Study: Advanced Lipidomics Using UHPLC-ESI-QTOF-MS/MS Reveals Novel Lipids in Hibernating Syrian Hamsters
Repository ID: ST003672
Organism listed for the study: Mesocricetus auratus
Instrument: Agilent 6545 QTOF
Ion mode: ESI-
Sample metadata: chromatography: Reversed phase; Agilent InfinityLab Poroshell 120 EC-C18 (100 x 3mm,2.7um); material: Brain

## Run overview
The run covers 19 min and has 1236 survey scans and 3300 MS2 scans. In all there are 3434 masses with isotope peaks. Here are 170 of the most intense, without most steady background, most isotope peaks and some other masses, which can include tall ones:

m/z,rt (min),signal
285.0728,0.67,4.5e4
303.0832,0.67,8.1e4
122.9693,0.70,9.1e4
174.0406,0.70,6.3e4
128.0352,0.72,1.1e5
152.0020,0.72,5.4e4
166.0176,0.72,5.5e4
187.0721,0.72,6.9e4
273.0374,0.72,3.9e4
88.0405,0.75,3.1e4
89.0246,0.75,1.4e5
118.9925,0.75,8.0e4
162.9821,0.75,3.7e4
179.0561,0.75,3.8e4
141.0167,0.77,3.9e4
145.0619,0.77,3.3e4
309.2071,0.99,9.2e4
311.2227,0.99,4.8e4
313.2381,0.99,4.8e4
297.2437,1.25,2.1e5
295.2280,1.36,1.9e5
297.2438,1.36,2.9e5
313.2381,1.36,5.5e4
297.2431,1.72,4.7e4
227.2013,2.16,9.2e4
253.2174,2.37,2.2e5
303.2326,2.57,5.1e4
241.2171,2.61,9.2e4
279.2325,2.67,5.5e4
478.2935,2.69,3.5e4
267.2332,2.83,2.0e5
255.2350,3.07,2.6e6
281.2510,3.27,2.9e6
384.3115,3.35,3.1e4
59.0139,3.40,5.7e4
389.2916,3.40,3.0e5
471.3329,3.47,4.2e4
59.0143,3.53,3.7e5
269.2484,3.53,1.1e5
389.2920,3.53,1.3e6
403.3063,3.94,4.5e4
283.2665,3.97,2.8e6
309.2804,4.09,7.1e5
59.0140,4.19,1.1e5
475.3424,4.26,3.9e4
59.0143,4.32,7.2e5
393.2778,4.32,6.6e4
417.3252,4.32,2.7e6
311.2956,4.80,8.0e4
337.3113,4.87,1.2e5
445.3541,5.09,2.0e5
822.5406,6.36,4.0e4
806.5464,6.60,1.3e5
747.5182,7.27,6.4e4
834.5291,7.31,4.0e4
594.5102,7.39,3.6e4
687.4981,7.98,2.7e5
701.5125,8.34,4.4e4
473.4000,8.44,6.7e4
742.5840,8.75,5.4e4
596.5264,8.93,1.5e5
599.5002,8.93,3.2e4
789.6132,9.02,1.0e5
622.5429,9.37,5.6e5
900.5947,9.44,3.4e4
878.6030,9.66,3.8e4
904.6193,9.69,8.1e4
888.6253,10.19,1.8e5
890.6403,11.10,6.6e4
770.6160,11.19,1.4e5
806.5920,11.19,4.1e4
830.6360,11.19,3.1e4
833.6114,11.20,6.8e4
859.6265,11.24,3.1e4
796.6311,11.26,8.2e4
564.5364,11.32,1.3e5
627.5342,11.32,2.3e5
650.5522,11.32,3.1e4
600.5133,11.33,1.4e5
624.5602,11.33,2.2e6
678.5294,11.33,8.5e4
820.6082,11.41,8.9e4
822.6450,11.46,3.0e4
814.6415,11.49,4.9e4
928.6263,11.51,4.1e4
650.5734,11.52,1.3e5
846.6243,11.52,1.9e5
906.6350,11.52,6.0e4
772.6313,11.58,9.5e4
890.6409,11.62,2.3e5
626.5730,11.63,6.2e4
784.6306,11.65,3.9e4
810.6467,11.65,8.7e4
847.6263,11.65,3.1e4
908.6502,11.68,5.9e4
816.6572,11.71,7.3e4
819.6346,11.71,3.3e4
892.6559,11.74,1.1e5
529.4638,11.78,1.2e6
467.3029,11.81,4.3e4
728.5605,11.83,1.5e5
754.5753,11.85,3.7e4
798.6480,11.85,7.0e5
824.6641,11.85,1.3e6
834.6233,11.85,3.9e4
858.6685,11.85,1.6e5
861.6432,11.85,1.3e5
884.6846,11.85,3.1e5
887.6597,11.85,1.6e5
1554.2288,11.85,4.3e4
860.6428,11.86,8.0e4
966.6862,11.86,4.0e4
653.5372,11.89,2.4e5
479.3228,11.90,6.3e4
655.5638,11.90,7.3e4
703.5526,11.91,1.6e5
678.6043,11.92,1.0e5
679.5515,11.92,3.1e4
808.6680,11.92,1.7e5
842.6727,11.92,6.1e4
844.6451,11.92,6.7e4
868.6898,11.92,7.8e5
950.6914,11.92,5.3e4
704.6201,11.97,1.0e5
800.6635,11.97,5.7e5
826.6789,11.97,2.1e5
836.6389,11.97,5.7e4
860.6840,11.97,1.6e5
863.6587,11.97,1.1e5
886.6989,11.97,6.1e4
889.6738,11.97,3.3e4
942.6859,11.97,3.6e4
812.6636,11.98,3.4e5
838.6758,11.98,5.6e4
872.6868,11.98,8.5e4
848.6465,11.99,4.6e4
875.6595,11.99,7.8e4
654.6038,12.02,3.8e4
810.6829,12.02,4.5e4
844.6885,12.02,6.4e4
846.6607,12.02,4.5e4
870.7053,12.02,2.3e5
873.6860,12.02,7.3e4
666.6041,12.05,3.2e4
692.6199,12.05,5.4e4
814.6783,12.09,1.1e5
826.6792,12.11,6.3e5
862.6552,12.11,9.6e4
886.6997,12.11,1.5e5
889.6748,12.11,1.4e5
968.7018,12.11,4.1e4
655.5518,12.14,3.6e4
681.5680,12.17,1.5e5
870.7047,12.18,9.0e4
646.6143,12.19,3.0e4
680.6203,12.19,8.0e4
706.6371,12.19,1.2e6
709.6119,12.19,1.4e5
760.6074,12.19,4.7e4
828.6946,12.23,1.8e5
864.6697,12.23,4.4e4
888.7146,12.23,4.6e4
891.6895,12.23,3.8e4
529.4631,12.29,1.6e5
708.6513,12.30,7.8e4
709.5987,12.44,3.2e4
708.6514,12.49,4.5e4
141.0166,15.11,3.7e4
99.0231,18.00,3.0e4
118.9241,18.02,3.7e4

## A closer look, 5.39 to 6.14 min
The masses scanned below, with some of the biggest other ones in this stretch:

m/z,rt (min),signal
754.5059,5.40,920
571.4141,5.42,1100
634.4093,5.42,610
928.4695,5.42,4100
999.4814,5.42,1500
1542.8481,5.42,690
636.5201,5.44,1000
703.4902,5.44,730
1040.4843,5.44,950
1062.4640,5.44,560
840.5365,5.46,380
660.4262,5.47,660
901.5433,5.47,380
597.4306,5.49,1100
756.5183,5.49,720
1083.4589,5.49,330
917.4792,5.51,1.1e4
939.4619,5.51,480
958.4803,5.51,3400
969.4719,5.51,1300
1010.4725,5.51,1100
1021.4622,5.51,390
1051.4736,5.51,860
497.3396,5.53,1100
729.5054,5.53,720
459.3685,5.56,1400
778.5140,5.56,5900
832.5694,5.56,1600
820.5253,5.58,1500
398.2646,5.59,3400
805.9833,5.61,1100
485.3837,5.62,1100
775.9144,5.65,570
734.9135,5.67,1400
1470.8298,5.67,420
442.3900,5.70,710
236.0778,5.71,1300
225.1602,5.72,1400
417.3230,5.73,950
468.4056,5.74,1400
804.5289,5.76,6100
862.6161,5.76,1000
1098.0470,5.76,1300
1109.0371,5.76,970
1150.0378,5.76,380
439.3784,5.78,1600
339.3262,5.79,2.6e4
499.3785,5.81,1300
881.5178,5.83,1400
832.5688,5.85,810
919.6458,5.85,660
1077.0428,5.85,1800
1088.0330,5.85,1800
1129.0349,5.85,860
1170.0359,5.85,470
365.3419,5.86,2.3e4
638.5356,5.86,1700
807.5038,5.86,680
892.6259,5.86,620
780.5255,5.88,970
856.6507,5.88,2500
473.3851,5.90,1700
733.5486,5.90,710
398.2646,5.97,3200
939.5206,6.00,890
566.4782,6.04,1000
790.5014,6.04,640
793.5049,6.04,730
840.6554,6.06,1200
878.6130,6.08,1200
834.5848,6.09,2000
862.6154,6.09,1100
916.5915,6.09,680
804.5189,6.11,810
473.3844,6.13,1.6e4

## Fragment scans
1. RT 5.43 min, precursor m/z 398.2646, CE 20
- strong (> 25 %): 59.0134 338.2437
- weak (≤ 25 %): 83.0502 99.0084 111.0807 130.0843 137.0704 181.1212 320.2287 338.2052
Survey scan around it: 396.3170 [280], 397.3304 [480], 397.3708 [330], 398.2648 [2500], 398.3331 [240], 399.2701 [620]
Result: Best ion formula, uncertain: C20H36N3O5-. This scan alone may not settle the call. (p = 0.88).
Peak assignments:
  338.2437 C18H32N3O3-
  111.0807 C7H11O-
  99.0084 C4H3O3-
  83.0502 C5H7O-
  59.0134 C2H3O2-

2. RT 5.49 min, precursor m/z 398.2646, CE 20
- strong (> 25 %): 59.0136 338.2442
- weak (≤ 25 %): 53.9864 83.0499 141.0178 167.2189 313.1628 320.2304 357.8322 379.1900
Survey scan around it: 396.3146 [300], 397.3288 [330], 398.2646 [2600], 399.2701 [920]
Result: Best ion formula, uncertain: C20H36N3O5-. (p = 0.89).
Peak assignments:
  338.2442 C18H32N3O3-
  141.0178 C4H3N3O3-•
  83.0499 C5H7O-
  59.0136 C2H3O2-

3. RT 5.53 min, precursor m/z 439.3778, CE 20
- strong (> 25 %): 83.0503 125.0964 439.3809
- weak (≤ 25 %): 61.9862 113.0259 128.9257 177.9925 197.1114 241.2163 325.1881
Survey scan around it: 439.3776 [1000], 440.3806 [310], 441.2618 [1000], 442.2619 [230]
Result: Best ion formula, uncertain: C27H51O4-. (p = 0.84).
Peak assignments:
  439.3809 C27H51O4- (precursor)
  241.2163 C15H29O2-
  125.0964 C8H13O-
  83.0503 C5H7O-

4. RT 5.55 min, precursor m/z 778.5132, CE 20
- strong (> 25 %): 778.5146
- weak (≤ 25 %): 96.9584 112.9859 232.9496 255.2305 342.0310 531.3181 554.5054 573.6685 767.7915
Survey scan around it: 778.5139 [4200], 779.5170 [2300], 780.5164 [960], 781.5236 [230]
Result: Best ion formula, uncertain: C40H76NO11S-.

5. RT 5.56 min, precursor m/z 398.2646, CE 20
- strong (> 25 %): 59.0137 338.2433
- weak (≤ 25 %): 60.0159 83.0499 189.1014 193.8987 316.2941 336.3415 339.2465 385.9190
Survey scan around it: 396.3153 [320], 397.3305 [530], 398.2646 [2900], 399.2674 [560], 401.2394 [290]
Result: Neutral losses: C2H4O2 to 338.2433. By mass alone: 83.0499 C5H7O-, 59.0137 C2H3O2-. Tentative formulas, best first: C20H36N3O5- 0.39. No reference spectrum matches.

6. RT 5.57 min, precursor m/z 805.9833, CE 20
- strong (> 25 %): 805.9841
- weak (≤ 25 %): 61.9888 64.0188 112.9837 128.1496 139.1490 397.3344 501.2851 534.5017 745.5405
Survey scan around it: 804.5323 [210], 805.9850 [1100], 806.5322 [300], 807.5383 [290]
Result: By mass alone: 139.1490 C10H19-, 64.0188 C4H2N-. No confident formula. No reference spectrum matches.

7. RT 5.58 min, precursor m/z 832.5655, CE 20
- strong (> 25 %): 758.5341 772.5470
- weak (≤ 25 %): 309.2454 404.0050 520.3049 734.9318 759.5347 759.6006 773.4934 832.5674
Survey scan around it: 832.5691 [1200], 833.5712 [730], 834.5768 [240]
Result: Neutral losses: C3H9N to 773.4934, C2H4O2 to 772.5470. No confident formula. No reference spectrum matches.

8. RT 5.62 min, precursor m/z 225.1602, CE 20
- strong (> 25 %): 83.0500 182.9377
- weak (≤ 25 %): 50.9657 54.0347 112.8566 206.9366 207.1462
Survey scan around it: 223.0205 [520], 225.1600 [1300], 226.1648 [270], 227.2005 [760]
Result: C12H21N2O2-; most likely C12H22N2O2 as [M-H]-. No structure assigned. (p = 0.71).
Peak assignments:
  83.0500 C5H7O-
  54.0347 C3H4N-
Chance of each structure for C12H22N2O2 [M-H]-:
  1,8-diazacyclotetradeca-7,14-diene-7,14-diol, OC1=NCCCCCC(O)=NCCCCC1 (14%)
  other (86%)

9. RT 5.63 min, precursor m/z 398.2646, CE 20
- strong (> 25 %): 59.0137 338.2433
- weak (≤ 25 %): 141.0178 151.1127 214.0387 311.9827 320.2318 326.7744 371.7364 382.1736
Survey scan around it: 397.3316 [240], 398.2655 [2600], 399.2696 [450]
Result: Best ion formula, uncertain: C20H36N3O5-. (p = 0.89).
Peak assignments:
  338.2433 C18H32N3O3-
  59.0137 C2H3O2-

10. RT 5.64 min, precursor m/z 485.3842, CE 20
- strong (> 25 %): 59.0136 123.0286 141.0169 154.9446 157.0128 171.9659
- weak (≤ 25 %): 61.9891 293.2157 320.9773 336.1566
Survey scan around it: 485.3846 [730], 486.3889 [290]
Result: Best ion formula, uncertain: C28H53O6-. Some main peaks are unassigned, so the spectrum may be mixed.

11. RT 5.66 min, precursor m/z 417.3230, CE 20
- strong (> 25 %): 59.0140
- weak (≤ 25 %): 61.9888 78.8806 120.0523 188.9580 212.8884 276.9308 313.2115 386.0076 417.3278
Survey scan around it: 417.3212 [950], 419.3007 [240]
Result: By mass alone: 59.0140 C2H3O2-. Tentative formulas, best first: C23H45O6- 0.10. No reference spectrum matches.

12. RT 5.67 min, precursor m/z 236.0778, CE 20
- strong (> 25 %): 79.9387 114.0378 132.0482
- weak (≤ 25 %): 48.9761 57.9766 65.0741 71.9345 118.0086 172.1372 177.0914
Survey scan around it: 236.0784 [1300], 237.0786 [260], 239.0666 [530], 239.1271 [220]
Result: Tentative formulas, best first: C9H18NO2S2- 0.39. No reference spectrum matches.

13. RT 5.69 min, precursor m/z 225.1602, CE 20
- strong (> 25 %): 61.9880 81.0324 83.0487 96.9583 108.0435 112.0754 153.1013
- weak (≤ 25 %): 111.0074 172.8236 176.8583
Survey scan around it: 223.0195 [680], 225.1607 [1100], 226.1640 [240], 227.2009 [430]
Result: Best ion formula, uncertain: C12H21N2O2-. Some main peaks are unassigned, so the spectrum may be mixed.

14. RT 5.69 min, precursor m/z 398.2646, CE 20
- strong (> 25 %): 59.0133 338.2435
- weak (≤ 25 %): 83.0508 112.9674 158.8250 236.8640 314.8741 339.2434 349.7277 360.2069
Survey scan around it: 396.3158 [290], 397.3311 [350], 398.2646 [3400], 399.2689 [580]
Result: Best ion formula, uncertain: C20H36N3O5-. This scan alone may not settle the call. (p = 0.88).
Peak assignments:
  338.2435 C18H32N3O3-
  83.0508 C5H7O-
  59.0133 C2H3O2-

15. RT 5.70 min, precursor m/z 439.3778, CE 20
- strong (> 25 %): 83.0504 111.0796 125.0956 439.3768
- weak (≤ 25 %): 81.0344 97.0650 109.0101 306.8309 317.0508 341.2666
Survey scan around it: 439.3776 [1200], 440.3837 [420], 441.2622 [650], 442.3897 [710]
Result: Best ion formula, uncertain: C27H51O4-. This scan alone may not settle the call.

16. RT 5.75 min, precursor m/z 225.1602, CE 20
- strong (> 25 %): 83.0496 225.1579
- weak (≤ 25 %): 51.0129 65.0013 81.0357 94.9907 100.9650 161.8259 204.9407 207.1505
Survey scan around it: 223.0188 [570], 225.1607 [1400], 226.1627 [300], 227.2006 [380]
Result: C12H21N2O2-; most likely C12H22N2O2 as [M-H]-. No structure assigned. (p = 0.71).
Peak assignments:
  225.1579 C12H21N2O2- (precursor)
  207.1505 C12H19N2O-
  83.0496 C5H7O-
Chance of each structure for C12H22N2O2 [M-H]-:
  1,8-diazacyclotetradeca-7,14-diene-7,14-diol, OC1=NCCCCCC(O)=NCCCCC1 (35%)
  other (65%)

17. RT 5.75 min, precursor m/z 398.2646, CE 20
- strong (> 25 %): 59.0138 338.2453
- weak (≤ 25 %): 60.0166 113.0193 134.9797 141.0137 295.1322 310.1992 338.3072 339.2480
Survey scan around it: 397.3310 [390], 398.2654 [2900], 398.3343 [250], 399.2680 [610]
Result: Best ion formula, uncertain: C20H36N3O5-. This scan alone may not settle the call.

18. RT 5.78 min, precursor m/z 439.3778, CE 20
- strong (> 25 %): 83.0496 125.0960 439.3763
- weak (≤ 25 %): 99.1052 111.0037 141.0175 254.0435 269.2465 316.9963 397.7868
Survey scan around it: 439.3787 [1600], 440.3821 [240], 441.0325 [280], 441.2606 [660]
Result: Best ion formula, uncertain: C27H51O4-. (p = 0.81). Likely class: Fatty Acyls.
Peak assignments:
  439.3763 C27H51O4- (precursor)
  125.0960 C8H13O-
  83.0496 C5H7O-

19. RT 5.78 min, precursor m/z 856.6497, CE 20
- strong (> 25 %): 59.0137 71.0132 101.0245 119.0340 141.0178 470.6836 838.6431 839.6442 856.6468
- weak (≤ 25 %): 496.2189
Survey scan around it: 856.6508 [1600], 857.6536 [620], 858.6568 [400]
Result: Best ion formula, uncertain: C48H90NO11-. (p = 0.87).
Peak assignments:
  856.6468 C48H90NO11- (precursor)
  839.6442 C48H89NO10-•
  838.6431 C48H88NO10-
  119.0340 C4H7O4-
  101.0245 C4H5O3-
  71.0132 C3H3O2-
  59.0137 C2H3O2-

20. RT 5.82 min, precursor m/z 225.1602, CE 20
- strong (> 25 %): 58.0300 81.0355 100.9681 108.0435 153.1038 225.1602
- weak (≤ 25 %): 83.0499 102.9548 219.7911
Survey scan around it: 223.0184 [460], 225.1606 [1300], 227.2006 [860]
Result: Best ion formula, uncertain: C12H21N2O2-.

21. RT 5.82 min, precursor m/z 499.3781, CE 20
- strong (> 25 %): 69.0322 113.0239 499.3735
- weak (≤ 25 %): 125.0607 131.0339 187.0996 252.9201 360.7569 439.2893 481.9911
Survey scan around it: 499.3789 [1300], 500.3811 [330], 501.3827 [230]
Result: C32H51O4-; most likely C32H52O4 as [M-H]-. No structure assigned. (p = 0.74).
Peak assignments:
  499.3735 C32H51O4- (precursor)
  131.0339 C5H7O4-
  125.0607 C7H9O2-
  113.0239 C5H5O3-
Chance of each structure for C32H52O4 [M-H]-:
  CC(C)CCCC(C)C1CCC2C3CC=C4CC(OC(=O)CCCC(=O)O)CCC4(C)C3CCC12C (20%)
  CC(C)CCC(C)CC1CCC2C3CC=C4CC(OC(=O)CCCC(=O)O)CCC4(C)C3CCC12C (9%)
  CC(C)CCCC(C)C1C=C2CC(OC(=O)CCCC(=O)O)CCC2(C)C2CCC3(C)CCCC3C12 (5%)
  other (66%)

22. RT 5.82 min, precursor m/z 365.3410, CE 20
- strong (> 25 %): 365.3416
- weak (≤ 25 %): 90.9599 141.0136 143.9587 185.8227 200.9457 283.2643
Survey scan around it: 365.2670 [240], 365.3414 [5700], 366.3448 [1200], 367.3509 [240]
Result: C24H45O2-; most likely C24H46O2 as [M-H]-. No structure assigned. (p = 0.74).
Peak assignments:
  365.3416 C24H45O2- (precursor)
  283.2643 C18H35O2-

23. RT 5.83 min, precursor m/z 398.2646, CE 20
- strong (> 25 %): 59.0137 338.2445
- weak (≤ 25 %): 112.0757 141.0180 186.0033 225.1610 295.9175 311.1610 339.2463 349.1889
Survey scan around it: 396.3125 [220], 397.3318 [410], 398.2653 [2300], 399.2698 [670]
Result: Best ion formula, uncertain: C20H36N3O5-. (p = 0.89).
Peak assignments:
  338.2445 C18H32N3O3-
  311.1610 C15H23N2O5-
  225.1610 C12H21N2O2-
  112.0757 C6H10NO-
  59.0137 C2H3O2-

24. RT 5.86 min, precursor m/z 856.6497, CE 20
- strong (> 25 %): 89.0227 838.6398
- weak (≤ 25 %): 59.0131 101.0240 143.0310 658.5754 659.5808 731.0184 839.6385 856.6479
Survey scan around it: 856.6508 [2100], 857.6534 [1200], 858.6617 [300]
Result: Probably HexCer 40:2;O3, C46H87NO9, as [M+CH3COO]-. (p = 0.75).
Peak assignments:
  856.6479 C48H90NO11- (precursor)
  838.6398 C48H88NO10-
  658.5754 C42H76NO4-
  101.0240 C4H5O3-
  59.0131 C2H3O2-

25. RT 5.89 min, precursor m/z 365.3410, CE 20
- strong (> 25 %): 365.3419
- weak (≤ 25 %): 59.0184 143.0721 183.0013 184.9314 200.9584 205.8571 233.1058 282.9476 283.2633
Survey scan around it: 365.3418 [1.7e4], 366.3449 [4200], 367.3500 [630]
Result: Best ion formula, uncertain: C24H45O2-.

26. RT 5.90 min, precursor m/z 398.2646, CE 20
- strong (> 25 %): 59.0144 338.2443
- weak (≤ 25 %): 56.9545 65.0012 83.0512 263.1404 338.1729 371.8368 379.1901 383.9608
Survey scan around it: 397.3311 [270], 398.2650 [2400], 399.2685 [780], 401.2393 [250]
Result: Best ion formula, uncertain: C20H36N3O5-. This scan alone may not settle the call. (p = 0.88).
Peak assignments:
  338.2443 C18H32N3O3-
  59.0144 C2H3O2-

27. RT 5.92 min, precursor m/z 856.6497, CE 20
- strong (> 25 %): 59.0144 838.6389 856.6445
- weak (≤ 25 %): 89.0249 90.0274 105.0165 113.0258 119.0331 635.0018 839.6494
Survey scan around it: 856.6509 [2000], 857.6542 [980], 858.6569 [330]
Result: The ion is C48H90NO11-. (p = 0.93).
Peak assignments:
  856.6445 C48H90NO11- (precursor)
  839.6494 C48H89NO10-•
  838.6389 C48H88NO10-
  89.0249 C3H5O3-
  59.0144 C2H3O2-

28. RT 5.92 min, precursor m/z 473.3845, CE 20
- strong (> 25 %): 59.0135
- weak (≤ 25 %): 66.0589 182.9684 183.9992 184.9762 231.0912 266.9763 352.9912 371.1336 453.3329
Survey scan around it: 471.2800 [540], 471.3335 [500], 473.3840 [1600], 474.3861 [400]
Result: Best ion formula, uncertain: C27H53O6-. (p = 0.63).
Peak assignments:
  59.0135 C2H3O2-

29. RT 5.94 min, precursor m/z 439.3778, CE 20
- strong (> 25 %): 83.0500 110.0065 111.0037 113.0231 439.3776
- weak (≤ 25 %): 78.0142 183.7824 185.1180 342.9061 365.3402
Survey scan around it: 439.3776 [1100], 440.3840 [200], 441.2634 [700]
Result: Best ion formula, uncertain: C27H51O4-.

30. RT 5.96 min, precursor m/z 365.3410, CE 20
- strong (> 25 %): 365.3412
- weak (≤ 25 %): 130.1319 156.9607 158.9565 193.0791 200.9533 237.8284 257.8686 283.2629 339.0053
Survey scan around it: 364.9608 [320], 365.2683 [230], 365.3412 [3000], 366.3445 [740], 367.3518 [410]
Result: The ion is C24H45O2-.

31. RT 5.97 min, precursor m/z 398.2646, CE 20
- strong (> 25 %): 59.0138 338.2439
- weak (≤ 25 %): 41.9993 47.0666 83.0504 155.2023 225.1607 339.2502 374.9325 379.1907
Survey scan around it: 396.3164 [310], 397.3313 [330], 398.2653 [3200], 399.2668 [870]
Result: Best ion formula, uncertain: C20H36N3O5-. (p = 0.89).
Peak assignments:
  338.2439 C18H32N3O3-
  225.1607 C12H21N2O2-
  83.0504 C5H7O-
  59.0138 C2H3O2-

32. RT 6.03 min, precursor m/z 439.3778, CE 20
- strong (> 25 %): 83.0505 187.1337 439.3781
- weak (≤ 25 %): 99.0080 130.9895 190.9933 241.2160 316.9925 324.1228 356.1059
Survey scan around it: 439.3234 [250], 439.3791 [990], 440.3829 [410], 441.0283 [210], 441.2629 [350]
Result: Best ion formula, uncertain: C27H51O4-. This scan alone may not settle the call. (p = 0.71).
Peak assignments:
  439.3781 C27H51O4- (precursor)
  241.2160 C15H29O2-
  187.1337 C10H19O3-
  99.0080 C4H3O3-
  83.0505 C5H7O-

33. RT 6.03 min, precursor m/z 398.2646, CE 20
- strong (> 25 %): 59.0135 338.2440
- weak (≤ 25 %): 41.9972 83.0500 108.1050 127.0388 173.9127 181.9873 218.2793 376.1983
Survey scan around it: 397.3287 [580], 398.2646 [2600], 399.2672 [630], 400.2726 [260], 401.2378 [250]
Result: Best ion formula, uncertain: C20H36N3O5-. (p = 0.89).
Peak assignments:
  338.2440 C18H32N3O3-
  83.0500 C5H7O-
  59.0135 C2H3O2-

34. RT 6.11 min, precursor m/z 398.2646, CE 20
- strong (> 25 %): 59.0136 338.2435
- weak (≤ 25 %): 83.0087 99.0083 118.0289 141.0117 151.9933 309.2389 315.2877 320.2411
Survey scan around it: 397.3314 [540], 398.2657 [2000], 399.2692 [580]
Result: Best ion formula, uncertain: C20H36N3O5-. This scan alone may not settle the call. (p = 0.88).
Peak assignments:
  338.2435 C18H32N3O3-
  309.2389 C14H33N2O5-
  118.0289 C7H4NO-
  99.0083 C4H3O3-
  59.0136 C2H3O2-

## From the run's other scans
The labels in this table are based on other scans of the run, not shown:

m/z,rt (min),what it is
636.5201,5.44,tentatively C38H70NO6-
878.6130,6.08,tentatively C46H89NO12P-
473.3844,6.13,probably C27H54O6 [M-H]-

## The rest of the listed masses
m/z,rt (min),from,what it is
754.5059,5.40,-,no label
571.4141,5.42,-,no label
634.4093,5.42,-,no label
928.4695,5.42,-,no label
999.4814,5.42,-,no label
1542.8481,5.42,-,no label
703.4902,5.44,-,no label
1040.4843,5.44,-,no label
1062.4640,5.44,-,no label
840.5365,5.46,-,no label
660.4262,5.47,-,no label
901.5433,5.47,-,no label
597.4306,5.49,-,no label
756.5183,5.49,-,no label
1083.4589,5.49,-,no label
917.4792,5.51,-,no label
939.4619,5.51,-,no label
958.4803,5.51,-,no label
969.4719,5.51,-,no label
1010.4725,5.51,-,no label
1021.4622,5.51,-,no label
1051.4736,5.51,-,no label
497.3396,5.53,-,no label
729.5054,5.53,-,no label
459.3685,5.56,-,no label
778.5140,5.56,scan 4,tentatively C40H76NO11S-
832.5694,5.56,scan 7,no label
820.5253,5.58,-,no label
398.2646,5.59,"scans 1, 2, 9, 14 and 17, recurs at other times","tentatively C20H36N3O5- (perhaps background, or a peak's tail)"
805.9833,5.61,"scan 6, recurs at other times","no label (perhaps background, or a peak's tail)"
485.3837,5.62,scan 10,tentatively C28H53O6- (the spectrum may be mixed)
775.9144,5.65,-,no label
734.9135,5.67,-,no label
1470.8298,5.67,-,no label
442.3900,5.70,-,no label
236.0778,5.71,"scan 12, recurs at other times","no label (perhaps background, or a peak's tail)"
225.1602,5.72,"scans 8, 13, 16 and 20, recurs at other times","probably C12H22N2O2 [M-H]- (perhaps background, or a peak's tail)"
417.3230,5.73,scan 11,no label
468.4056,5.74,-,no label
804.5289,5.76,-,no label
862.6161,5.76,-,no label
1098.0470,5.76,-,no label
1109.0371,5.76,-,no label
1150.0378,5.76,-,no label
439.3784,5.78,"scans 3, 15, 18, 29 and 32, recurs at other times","tentatively C27H51O4- (perhaps background, or a peak's tail)"
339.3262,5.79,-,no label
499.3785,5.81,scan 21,probably C32H52O4 [M-H]-
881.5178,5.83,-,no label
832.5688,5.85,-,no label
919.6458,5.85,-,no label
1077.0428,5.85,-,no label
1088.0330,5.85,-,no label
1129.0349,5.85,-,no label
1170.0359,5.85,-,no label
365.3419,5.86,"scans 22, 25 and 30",probably C24H46O2 [M-H]-
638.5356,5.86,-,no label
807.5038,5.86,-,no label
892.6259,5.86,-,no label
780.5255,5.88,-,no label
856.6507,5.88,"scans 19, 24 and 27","likely HexCer 40:2;O3, C46H87NO9 [M+CH3COO]-"
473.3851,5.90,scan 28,tentatively C27H53O6-
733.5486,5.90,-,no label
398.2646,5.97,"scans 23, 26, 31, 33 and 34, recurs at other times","tentatively C20H36N3O5- (perhaps background, or a peak's tail)"
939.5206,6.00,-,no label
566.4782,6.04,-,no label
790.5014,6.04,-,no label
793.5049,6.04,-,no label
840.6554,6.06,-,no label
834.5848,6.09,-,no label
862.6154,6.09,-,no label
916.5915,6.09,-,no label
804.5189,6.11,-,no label